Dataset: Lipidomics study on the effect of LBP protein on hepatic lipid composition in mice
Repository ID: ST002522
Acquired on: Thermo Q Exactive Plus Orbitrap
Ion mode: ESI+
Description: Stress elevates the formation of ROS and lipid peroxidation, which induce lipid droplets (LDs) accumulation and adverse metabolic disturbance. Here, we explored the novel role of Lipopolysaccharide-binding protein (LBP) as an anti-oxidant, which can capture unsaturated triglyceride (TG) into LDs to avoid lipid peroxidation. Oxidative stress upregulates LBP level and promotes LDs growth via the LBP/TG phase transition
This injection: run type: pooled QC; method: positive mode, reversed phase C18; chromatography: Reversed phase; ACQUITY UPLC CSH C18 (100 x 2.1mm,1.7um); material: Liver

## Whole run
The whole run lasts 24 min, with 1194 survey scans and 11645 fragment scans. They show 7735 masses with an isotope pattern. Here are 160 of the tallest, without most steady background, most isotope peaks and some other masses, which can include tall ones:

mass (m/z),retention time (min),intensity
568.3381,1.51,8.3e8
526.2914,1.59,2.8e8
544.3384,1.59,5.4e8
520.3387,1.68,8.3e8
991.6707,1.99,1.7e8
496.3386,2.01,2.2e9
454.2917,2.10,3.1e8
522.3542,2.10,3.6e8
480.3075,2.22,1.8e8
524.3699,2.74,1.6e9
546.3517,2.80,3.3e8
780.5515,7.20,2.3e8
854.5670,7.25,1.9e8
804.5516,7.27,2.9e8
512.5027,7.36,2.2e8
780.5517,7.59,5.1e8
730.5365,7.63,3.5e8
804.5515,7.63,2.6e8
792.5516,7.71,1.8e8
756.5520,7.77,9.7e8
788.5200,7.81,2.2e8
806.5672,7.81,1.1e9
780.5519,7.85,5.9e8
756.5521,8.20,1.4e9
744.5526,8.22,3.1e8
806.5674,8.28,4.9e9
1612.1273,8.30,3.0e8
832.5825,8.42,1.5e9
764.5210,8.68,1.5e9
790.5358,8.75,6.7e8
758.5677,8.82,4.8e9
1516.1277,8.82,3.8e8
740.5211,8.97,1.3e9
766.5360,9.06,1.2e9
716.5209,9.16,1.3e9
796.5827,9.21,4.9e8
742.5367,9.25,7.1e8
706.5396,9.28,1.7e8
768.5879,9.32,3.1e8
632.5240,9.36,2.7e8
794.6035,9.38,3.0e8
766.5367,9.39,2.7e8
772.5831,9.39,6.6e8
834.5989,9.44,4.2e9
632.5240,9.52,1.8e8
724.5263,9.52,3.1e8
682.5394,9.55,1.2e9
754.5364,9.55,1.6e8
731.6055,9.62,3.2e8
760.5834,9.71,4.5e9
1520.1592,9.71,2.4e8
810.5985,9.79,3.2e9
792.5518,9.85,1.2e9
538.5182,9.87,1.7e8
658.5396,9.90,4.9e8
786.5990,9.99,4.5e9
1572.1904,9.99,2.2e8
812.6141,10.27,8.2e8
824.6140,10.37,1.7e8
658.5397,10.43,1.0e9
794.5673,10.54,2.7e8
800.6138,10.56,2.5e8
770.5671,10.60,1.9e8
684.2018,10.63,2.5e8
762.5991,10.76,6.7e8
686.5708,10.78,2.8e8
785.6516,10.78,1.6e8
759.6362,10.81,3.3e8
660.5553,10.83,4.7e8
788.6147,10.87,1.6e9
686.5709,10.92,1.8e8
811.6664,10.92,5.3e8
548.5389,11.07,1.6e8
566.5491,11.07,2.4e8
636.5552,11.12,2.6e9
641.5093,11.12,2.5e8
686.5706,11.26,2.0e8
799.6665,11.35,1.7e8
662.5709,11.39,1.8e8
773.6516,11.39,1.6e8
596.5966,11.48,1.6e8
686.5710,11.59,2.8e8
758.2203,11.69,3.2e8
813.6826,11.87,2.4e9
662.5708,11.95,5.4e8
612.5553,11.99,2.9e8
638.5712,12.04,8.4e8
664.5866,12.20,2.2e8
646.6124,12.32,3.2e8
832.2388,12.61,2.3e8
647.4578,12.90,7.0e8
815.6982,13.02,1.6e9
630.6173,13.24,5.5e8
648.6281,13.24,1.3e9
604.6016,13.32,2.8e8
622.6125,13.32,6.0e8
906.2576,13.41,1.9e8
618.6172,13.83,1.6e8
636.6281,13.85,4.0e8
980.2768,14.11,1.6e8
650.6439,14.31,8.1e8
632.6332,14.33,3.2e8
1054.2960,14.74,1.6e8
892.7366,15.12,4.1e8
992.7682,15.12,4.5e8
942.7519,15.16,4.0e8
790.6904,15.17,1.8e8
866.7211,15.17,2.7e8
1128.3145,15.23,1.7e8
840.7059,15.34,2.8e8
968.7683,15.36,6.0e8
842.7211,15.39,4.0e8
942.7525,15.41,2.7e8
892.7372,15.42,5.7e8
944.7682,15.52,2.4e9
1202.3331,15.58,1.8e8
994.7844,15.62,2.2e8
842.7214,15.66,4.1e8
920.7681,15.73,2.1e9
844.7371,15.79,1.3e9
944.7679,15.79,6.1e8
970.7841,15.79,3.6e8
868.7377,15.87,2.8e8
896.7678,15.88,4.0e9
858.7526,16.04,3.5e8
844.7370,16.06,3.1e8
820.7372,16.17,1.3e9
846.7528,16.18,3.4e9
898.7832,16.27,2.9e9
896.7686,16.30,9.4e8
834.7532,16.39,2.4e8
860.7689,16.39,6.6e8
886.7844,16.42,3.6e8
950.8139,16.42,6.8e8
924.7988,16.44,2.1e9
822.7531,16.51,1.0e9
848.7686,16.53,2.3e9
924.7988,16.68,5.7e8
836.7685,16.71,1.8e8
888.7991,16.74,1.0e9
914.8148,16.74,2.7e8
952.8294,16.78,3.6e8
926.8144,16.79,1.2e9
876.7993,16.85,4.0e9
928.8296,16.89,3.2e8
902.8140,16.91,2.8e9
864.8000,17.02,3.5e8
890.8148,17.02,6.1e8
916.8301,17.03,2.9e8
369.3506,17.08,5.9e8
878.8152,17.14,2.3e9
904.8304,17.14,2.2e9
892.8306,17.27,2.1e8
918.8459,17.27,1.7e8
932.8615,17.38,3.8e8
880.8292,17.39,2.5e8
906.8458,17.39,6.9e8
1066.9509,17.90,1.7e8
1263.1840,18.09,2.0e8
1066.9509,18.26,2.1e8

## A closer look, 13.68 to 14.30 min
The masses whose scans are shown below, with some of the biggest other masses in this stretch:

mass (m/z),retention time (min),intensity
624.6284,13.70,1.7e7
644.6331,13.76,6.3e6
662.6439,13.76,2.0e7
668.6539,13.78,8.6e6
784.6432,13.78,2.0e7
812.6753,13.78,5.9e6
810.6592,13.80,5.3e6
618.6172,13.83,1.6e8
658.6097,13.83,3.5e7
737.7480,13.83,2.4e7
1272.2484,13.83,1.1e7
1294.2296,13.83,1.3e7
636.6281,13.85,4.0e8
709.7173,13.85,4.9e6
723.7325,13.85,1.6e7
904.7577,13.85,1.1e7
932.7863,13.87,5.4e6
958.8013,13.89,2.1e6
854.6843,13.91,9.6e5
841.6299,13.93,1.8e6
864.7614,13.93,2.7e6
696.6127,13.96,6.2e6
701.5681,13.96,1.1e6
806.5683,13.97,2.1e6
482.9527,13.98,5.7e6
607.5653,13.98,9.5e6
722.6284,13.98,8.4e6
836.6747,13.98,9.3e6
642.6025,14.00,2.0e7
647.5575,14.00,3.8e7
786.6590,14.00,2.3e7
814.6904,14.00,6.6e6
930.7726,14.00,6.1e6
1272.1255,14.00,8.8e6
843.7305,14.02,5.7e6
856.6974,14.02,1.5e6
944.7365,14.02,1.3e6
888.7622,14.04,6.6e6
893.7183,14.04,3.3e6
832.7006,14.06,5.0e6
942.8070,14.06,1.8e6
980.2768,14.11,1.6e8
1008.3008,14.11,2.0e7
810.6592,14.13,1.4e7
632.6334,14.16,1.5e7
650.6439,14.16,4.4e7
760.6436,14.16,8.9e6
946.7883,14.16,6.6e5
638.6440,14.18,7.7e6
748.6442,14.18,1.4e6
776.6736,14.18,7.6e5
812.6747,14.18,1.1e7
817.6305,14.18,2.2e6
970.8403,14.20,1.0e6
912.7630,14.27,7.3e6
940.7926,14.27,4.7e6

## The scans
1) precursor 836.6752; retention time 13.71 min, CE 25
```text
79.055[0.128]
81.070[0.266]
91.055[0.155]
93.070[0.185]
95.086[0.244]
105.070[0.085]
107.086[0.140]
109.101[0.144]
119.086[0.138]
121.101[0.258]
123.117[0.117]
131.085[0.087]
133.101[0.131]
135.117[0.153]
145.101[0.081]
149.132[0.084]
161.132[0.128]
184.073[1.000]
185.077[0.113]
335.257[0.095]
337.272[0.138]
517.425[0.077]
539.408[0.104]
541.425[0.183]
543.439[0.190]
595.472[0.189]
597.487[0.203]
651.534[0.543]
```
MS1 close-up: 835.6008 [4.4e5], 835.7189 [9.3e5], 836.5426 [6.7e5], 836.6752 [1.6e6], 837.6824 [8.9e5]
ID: By mass alone: 161.132 C12H17+, 149.132 C11H17+, 145.101 C11H13+, 135.117 C10H15+, 133.101 C10H13+, 131.085 C10H11+, 123.117 C9H15+, 121.101 C9H13+, 119.086 C9H11+, 109.101 C8H13+, 107.086 C8H11+, 105.070 C8H9+, 95.086 C7H11+, 93.070 C7H9+, 91.055 C7H7+, 81.070 C6H9+, 79.055 C6H7+. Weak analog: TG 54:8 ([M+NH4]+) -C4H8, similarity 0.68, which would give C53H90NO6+.

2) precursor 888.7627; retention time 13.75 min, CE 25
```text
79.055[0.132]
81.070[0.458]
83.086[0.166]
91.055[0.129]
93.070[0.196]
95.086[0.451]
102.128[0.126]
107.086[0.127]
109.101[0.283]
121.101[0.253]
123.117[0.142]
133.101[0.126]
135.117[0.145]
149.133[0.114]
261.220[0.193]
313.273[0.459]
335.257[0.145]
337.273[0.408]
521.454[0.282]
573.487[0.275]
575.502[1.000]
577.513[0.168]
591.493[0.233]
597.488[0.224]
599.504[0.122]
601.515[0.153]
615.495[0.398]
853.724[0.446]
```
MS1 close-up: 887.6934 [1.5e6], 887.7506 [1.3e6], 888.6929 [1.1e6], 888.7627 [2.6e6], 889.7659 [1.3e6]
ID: Likely formula C55H98O7 ([M+NH4]+, ion C55H102NO7+). Confidence 0.91. Likely class: Glycerolipids.
Peak assignments:
  599.504 = C39H67O4+
  575.502 = C37H67O4+
  573.487 = C37H65O4+
  313.273 = C19H37O3+
  149.133 = C11H17+
  135.117 = C10H15+
  133.101 = C10H13+
  123.117 = C9H15+
  121.101 = C9H13+
  109.101 = C8H13+
  107.086 = C8H11+
  95.086 = C7H11+
  93.070 = C7H9+
  91.055 = C7H7+
  83.086 = C6H11+
  81.070 = C6H9+
  79.055 = C6H7+

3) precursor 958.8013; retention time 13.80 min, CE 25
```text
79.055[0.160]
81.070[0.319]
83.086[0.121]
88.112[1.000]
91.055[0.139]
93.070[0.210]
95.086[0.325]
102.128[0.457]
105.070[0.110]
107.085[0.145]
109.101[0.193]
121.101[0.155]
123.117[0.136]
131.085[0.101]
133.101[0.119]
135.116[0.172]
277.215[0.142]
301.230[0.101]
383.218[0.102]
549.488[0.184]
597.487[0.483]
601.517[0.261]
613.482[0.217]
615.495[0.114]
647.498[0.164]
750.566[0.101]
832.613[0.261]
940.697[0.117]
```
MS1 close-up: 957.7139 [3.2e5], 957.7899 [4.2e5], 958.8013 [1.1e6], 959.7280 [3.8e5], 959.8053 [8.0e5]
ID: By mass alone: 133.101 C10H13+, 131.085 C10H11+, 123.117 C9H15+, 121.101 C9H13+, 109.101 C8H13+, 107.085 C8H11+, 105.070 C8H9+, 102.128 C6H16N+, 95.086 C7H11+, 93.070 C7H9+, 91.055 C7H7+, 88.112 C5H14N+, 83.086 C6H11+, 81.070 C6H9+, 79.055 C6H7+.

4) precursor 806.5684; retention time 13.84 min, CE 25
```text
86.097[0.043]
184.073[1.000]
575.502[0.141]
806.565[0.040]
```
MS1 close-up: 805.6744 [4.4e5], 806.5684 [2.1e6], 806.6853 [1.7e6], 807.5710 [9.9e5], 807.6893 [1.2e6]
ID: Level 3: PC 38:6 | C46H80NO8P | [M+H]+. Only the total of carbons and double bonds is known.
Peak assignments:
  806.565 = C46H81NO8P+ precursor
  575.502 = C37H67O4+
  184.073 = C5H15NO4P+
  86.097 = C5H12N+

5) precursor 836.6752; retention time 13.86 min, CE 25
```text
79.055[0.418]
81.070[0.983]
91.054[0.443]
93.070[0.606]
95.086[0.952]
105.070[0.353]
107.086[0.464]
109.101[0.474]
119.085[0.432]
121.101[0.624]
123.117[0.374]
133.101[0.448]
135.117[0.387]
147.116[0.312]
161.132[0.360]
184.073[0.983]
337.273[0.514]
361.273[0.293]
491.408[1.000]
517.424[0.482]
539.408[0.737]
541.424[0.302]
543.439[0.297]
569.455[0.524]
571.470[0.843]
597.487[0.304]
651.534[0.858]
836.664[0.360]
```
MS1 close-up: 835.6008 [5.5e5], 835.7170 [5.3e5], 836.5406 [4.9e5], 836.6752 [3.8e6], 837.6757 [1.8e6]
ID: Level 3: TG 50:8 | C53H86O6 | [M+NH4]+. Only the total of carbons and double bonds is known.
Peak assignments:
  651.534 = C43H71O4+ loss of C10H19NO2
  597.487 = C39H65O4+
  569.455 = C37H61O4+
  541.424 = C35H57O4+
  517.424 = C33H57O4+
  491.408 = C31H55O4+
  361.273 = C23H37O3+
  337.273 = C21H37O3+
  161.132 = C12H17+
  147.116 = C11H15+
  135.117 = C10H15+
  133.101 = C10H13+
  123.117 = C9H15+
  121.101 = C9H13+
  119.085 = C9H11+
  109.101 = C8H13+
  107.086 = C8H11+
  105.070 = C8H9+
  95.086 = C7H11+
  93.070 = C7H9+
  91.054 = C7H7+
  81.070 = C6H9+
  79.055 = C6H7+

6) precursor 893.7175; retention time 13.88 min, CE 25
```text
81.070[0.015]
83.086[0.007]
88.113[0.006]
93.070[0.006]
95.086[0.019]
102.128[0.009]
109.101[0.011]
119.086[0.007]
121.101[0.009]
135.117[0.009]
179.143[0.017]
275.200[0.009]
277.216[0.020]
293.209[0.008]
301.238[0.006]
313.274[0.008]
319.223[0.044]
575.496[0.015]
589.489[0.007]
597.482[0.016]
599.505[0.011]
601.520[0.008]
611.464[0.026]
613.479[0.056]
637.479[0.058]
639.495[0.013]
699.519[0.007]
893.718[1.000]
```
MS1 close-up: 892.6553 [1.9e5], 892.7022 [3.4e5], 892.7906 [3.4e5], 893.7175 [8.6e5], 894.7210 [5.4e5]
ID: Comes out with scan 2, and the two masses fit one molecule, C55H98O7, as [M+NH4]+ there and [M+Na]+ here. That would make the ion C55H98NaO7+.
Peak assignments:
  893.718 = C55H98NaO7+ precursor
  639.495 = C39H68NaO5+
  637.479 = C39H66NaO5+
  613.479 = C37H66NaO5+
  611.464 = C37H64NaO5+
  313.274 = C19H37O3+
  301.238 = C17H33O4+
  293.209 = C16H30NaO3+
  277.216 = C18H29O2+
  275.200 = C18H27O2+
  179.143 = C12H19O+
  135.117 = C10H15+
  121.101 = C9H13+
  119.086 = C9H11+
  109.101 = C8H13+
  95.086 = C7H11+
  93.070 = C7H9+
  83.086 = C6H11+
  81.070 = C6H9+

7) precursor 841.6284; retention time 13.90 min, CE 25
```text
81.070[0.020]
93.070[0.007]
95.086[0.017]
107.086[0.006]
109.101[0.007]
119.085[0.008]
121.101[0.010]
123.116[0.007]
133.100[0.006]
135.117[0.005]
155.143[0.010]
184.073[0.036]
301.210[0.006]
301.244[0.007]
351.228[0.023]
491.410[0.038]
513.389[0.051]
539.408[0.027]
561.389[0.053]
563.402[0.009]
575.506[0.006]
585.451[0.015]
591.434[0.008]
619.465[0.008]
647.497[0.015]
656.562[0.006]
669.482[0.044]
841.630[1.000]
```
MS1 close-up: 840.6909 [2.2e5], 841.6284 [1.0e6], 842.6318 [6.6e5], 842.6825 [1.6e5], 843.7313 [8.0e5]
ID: Elutes with scan 5, and together they fit one molecule, C53H86O6, as [M+NH4]+ there and [M+Na]+ here. From this scan alone: By mass alone: 135.117 C10H15+, 123.116 C9H15+, 109.101 C8H13+, 107.086 C8H11+, 95.086 C7H11+, 93.070 C7H9+, 81.070 C6H9+.

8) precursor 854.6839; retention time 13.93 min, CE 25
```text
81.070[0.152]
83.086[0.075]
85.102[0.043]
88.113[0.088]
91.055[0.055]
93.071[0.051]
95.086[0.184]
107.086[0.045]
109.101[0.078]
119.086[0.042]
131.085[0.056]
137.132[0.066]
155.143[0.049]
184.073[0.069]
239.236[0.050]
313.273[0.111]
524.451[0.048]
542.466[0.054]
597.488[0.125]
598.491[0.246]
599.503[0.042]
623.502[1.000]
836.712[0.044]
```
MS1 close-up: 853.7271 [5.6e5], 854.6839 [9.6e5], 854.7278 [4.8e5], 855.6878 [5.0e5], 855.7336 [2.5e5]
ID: By mass alone: 137.132 C10H17+, 131.085 C10H11+, 109.101 C8H13+, 95.086 C7H11+, 93.071 C7H9+, 91.055 C7H7+, 88.113 C5H14N+, 83.086 C6H11+, 81.070 C6H9+.

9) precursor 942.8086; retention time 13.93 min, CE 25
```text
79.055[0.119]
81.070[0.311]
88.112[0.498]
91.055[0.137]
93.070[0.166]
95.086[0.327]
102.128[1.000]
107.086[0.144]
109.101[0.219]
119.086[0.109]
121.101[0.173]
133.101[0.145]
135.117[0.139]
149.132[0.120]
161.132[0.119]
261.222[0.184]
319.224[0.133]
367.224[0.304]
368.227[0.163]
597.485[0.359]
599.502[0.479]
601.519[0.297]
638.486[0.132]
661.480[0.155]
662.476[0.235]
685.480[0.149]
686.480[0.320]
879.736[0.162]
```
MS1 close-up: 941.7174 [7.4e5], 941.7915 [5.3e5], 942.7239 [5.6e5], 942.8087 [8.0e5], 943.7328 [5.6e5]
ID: By mass alone: 161.132 C12H17+, 149.132 C11H17+, 135.117 C10H15+, 133.101 C10H13+, 121.101 C9H13+, 119.086 C9H11+, 109.101 C8H13+, 107.086 C8H11+, 102.128 C6H16N+, 95.086 C7H11+, 93.070 C7H9+, 91.055 C7H7+, 88.112 C5H14N+, 81.070 C6H9+, 79.055 C6H7+.

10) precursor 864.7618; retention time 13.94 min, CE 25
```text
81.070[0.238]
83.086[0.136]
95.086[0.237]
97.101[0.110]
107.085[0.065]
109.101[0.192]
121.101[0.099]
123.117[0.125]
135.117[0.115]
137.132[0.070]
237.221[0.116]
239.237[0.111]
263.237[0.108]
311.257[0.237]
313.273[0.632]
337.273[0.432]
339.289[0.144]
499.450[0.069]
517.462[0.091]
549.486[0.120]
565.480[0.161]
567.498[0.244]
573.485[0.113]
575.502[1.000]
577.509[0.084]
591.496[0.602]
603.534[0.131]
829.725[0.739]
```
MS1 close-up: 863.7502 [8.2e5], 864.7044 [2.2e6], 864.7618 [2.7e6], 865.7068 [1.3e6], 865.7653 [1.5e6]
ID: Ion formula probably C53H102NO7+.

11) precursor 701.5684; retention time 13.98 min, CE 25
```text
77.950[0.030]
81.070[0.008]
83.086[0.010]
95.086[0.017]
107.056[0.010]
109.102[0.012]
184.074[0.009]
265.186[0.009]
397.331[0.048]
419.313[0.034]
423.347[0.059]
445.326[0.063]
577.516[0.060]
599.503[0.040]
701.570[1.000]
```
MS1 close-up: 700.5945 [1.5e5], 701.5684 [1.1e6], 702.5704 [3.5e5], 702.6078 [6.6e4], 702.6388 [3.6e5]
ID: Composition C42H78NaO6+; not identified further. Confidence 0.96. Likely class: Glycerolipids. This ion alone may not settle the call.
Peak assignments:
  701.570 = C42H78NaO6+ precursor
  577.516 = C35H70NaO4+ loss of C7H8O2
  419.313 = C24H44NaO4+
  397.331 = C24H45O4+
  109.102 = C8H13+
  95.086 = C7H11+
  83.086 = C6H11+
  81.070 = C6H9+

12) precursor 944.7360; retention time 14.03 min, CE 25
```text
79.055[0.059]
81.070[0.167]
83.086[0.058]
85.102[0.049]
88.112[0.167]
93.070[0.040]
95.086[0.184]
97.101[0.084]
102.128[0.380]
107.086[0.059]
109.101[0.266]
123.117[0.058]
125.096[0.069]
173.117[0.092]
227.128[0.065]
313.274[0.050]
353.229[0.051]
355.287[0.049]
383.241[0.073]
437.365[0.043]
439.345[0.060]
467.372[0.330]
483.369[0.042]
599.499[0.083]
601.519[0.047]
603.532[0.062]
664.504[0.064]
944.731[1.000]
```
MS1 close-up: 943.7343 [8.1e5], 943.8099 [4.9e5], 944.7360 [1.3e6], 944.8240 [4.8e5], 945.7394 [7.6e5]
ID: By mass alone: 123.117 C9H15+, 109.101 C8H13+, 107.086 C8H11+, 102.128 C6H16N+, 97.101 C7H13+, 95.086 C7H11+, 93.070 C7H9+, 88.112 C5H14N+, 85.102 C6H13+, 83.086 C6H11+, 81.070 C6H9+, 79.055 C6H7+.

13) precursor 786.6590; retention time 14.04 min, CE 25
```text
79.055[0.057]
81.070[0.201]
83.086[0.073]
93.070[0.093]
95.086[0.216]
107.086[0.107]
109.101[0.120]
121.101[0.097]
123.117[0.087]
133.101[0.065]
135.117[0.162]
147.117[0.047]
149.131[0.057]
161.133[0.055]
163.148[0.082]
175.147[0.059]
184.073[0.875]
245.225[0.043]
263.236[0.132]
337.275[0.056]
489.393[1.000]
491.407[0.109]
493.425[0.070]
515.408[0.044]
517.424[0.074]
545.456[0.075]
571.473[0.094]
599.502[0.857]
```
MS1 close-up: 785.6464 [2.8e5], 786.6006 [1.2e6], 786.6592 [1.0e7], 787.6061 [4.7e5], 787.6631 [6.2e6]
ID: triacylglycerol; TG 46:5; C49H84O6; [M+NH4]+. Only the total of carbons and double bonds is known.
Peak assignments:
  599.502 = C39H67O4+ loss of C10H21NO2
  571.473 = C37H63O4+
  545.456 = C35H61O4+
  517.424 = C33H57O4+
  515.408 = C33H55O4+
  493.425 = C31H57O4+
  489.393 = C31H53O4+
  337.275 = C21H37O3+
  163.148 = C12H19+
  161.133 = C12H17+
  147.117 = C11H15+
  135.117 = C10H15+
  133.101 = C10H13+
  123.117 = C9H15+
  121.101 = C9H13+
  109.101 = C8H13+
  107.086 = C8H11+
  95.086 = C7H11+
  93.070 = C7H9+
  83.086 = C6H11+
  81.070 = C6H9+
  79.055 = C6H7+

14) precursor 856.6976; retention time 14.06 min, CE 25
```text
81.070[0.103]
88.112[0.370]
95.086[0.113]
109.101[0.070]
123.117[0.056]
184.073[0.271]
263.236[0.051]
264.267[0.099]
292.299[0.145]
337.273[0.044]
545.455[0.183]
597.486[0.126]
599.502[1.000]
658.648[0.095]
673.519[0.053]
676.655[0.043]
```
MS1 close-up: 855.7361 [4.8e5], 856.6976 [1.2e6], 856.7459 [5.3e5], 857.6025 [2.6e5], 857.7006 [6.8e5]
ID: By mass alone: 123.117 C9H15+, 109.101 C8H13+, 95.086 C7H11+, 88.112 C5H14N+, 81.070 C6H9+.

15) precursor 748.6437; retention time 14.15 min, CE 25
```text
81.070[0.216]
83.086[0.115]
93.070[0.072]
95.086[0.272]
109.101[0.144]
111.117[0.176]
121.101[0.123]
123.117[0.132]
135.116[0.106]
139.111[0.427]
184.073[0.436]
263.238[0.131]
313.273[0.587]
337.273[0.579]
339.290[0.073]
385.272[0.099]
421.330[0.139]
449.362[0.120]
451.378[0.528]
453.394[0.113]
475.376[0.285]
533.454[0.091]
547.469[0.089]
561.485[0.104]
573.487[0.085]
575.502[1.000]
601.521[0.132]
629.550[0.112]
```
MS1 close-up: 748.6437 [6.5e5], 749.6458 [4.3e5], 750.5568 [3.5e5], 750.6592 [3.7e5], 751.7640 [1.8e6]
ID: Level 3: TG 43:3 | C46H82O6 | [M+NH4]+. Only the total of carbons and double bonds is known.
Peak assignments:
  629.550 = C41H73O4+ loss of C5H13NO2
  601.521 = C39H69O4+ loss of C7H17NO2
  575.502 = C37H67O4+ loss of C9H19NO2
  573.487 = C37H65O4+ loss of C9H21NO2
  453.394 = C28H53O4+
  451.378 = C28H51O4+
  449.362 = C28H49O4+
  421.330 = C26H45O4+
  339.290 = C21H39O3+
  263.238 = C18H31O+
  139.111 = C9H15O+
  135.116 = C10H15+
  123.117 = C9H15+
  121.101 = C9H13+
  111.117 = C8H15+
  109.101 = C8H13+
  95.086 = C7H11+
  93.070 = C7H9+
  83.086 = C6H11+
  81.070 = C6H9+

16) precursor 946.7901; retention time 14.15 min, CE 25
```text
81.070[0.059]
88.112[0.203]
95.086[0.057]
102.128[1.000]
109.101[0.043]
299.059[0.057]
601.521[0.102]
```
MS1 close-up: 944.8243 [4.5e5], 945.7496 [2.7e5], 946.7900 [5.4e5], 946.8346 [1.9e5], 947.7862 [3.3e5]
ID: By mass alone: 102.128 C6H16N+, 95.086 C7H11+, 88.112 C5H14N+, 81.070 C6H9+.

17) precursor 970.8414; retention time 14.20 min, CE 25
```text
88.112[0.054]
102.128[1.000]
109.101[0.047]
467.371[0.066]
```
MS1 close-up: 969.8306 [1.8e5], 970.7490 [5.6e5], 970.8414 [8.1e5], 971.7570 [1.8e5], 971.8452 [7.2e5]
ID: By mass alone: 102.128 C6H16N+, 88.112 C5H14N+.

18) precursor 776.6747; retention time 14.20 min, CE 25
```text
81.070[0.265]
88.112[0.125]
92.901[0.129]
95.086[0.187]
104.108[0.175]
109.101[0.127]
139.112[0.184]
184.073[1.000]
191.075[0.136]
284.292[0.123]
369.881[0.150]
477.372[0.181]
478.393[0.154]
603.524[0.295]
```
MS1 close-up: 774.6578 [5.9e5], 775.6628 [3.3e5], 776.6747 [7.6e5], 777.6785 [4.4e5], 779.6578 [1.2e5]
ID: By mass alone: 139.112 C9H15O+, 109.101 C8H13+, 104.108 C5H14NO+, 95.086 C7H11+, 88.112 C5H14N+, 81.070 C6H9+.

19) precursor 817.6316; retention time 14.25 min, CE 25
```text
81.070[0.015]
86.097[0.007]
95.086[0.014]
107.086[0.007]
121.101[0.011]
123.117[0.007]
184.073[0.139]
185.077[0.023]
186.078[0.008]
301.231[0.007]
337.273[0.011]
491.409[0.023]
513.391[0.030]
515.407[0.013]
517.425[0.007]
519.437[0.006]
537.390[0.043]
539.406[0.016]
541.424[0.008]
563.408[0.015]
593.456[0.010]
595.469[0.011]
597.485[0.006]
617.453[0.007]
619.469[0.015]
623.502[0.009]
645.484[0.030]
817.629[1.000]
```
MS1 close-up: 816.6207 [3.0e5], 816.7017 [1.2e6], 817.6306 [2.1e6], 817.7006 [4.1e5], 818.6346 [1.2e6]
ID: By mass alone: 121.101 C9H13+, 95.086 C7H11+, 81.070 C6H9+.

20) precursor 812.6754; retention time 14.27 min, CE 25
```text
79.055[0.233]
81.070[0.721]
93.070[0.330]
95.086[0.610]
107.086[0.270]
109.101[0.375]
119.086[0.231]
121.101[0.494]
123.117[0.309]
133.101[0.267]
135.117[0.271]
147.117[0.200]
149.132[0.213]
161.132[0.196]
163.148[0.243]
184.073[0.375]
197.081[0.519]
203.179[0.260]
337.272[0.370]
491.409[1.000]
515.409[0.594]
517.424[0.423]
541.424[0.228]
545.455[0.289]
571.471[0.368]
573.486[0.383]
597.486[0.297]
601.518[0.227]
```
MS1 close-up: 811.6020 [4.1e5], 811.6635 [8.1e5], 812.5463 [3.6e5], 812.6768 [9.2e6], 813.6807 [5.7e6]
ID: triacylglycerol; TG 48:6; C51H86O6; [M+NH4]+. Sum composition; the individual chains are not resolved.
Peak assignments:
  601.518 = C39H69O4+
  597.486 = C39H65O4+
  571.471 = C37H63O4+
  545.455 = C35H61O4+
  541.424 = C35H57O4+
  515.409 = C33H55O4+
  491.409 = C31H55O4+
  203.179 = C15H23+
  197.081 = C10H13O4+
  163.148 = C12H19+
  161.132 = C12H17+
  149.132 = C11H17+
  147.117 = C11H15+
  135.117 = C10H15+
  133.101 = C10H13+
  123.117 = C9H15+
  121.101 = C9H13+
  119.086 = C9H11+
  109.101 = C8H13+
  107.086 = C8H11+
  95.086 = C7H11+
  93.070 = C7H9+
  81.070 = C6H9+
  79.055 = C6H7+

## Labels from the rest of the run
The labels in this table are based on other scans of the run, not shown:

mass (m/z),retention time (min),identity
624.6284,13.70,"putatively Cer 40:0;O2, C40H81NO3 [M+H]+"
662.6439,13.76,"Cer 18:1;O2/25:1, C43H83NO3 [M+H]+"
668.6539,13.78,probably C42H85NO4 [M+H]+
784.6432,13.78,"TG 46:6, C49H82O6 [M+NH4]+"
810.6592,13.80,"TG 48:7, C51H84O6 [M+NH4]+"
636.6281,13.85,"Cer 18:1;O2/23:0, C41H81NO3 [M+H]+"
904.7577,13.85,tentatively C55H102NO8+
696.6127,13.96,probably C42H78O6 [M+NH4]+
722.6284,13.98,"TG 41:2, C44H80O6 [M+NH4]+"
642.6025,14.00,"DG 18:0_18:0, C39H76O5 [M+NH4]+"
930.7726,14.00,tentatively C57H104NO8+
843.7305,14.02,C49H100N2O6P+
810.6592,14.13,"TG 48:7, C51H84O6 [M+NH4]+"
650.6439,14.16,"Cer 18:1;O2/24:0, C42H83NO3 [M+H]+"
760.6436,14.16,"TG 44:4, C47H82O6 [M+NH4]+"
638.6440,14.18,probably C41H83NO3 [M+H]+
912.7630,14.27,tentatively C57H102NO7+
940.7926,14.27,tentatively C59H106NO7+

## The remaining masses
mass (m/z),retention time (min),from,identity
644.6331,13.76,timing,probably [M+H-H2O]+ of the molecule that gives 662.6439 (Cer 18:1;O2/25:1)
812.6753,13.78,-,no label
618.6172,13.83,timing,probably [M+H-H2O]+ of the molecule that gives 636.6281 (Cer 18:1;O2/23:0)
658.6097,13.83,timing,probably [M+Na]+ of the molecule that gives 636.6281 (Cer 18:1;O2/23:0)
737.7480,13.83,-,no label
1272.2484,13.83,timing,probably [2M+H]+ of the molecule that gives 636.6281 (Cer 18:1;O2/23:0)
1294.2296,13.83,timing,probably [2M+Na]+ of the molecule that gives 636.6281 (Cer 18:1;O2/23:0)
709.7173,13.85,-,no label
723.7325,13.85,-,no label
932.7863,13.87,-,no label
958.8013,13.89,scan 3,no label
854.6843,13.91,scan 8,no label
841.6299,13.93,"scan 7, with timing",probably [M+Na]+ of the molecule that gives 836.6747 (TG 50:8)
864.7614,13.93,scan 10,tentatively C53H102NO7+
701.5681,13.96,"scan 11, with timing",probably [M+Na]+ of the molecule that gives 696.6127 (C42H78O6)
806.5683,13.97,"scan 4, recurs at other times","PC 38:6, C46H80NO8P [M+H]+ (perhaps background, or a peak's tail)"
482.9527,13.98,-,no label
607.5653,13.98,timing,probably [M+H-H2O]+ of the molecule that gives 642.6025 (DG 18:0_18:0)
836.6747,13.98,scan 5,"TG 50:8, C53H86O6 [M+NH4]+"
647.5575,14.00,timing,probably [M+Na]+ of the molecule that gives 642.6025 (DG 18:0_18:0)
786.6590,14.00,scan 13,"TG 46:5, C49H84O6 [M+NH4]+"
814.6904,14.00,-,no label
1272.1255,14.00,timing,probably [2M+Na]+ of the molecule that gives 642.6025 (DG 18:0_18:0)
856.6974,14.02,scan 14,no label
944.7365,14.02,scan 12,no label
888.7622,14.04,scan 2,probably C55H98O7 [M+NH4]+
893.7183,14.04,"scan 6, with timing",probably [M+Na]+ of the molecule that gives 888.7622 (C55H98O7)
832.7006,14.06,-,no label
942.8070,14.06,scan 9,no label
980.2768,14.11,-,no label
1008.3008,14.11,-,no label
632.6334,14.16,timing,probably [M+H-H2O]+ of the molecule that gives 650.6439 (Cer 18:1;O2/24:0)
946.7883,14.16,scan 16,no label
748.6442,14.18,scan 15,"TG 43:3, C46H82O6 [M+NH4]+"
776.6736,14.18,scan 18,no label
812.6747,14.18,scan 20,"TG 48:6, C51H86O6 [M+NH4]+"
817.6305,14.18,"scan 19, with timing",probably [M+Na]+ of the molecule that gives 812.6747 (TG 48:6)
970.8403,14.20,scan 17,no label

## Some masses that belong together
- At 13.76 min, 2 masses probably come from one molecule, Cer 18:1;O2/25:1 (C43H83NO3): 662.6439 [M+H]+ and 644.6331 [M+H-H2O]+.
- At 13.85 min, 5 masses probably come from one molecule, Cer 18:1;O2/23:0 (C41H81NO3): 636.6281 [M+H]+, 658.6097 [M+Na]+, 618.6172 [M+H-H2O]+, 1272.2484 [2M+H]+ and 1294.2296 [2M+Na]+.
- At 13.96 min, 2 masses probably come from one molecule, C42H78O6: 696.6127 [M+NH4]+ and 701.5681 [M+Na]+.
- At 13.98 min, 2 masses probably come from one molecule, TG 50:8 (C53H86O6): 836.6747 [M+NH4]+ and 841.6299 [M+Na]+.
- At 14.00 min, 4 masses probably come from one molecule, DG 18:0_18:0 (C39H76O5): 642.6025 [M+NH4]+, 647.5575 [M+Na]+, 607.5653 [M+H-H2O]+ and 1272.1255 [2M+Na]+.
- At 14.04 min, 2 masses probably come from one molecule, C55H98O7: 888.7622 [M+NH4]+ and 893.7183 [M+Na]+.
- At 14.16 min, 2 masses probably come from one molecule, Cer 18:1;O2/24:0 (C42H83NO3): 650.6439 [M+H]+ and 632.6334 [M+H-H2O]+.
- At 14.18 min, 2 masses probably come from one molecule, TG 48:6 (C51H86O6): 812.6747 [M+NH4]+ and 817.6305 [M+Na]+.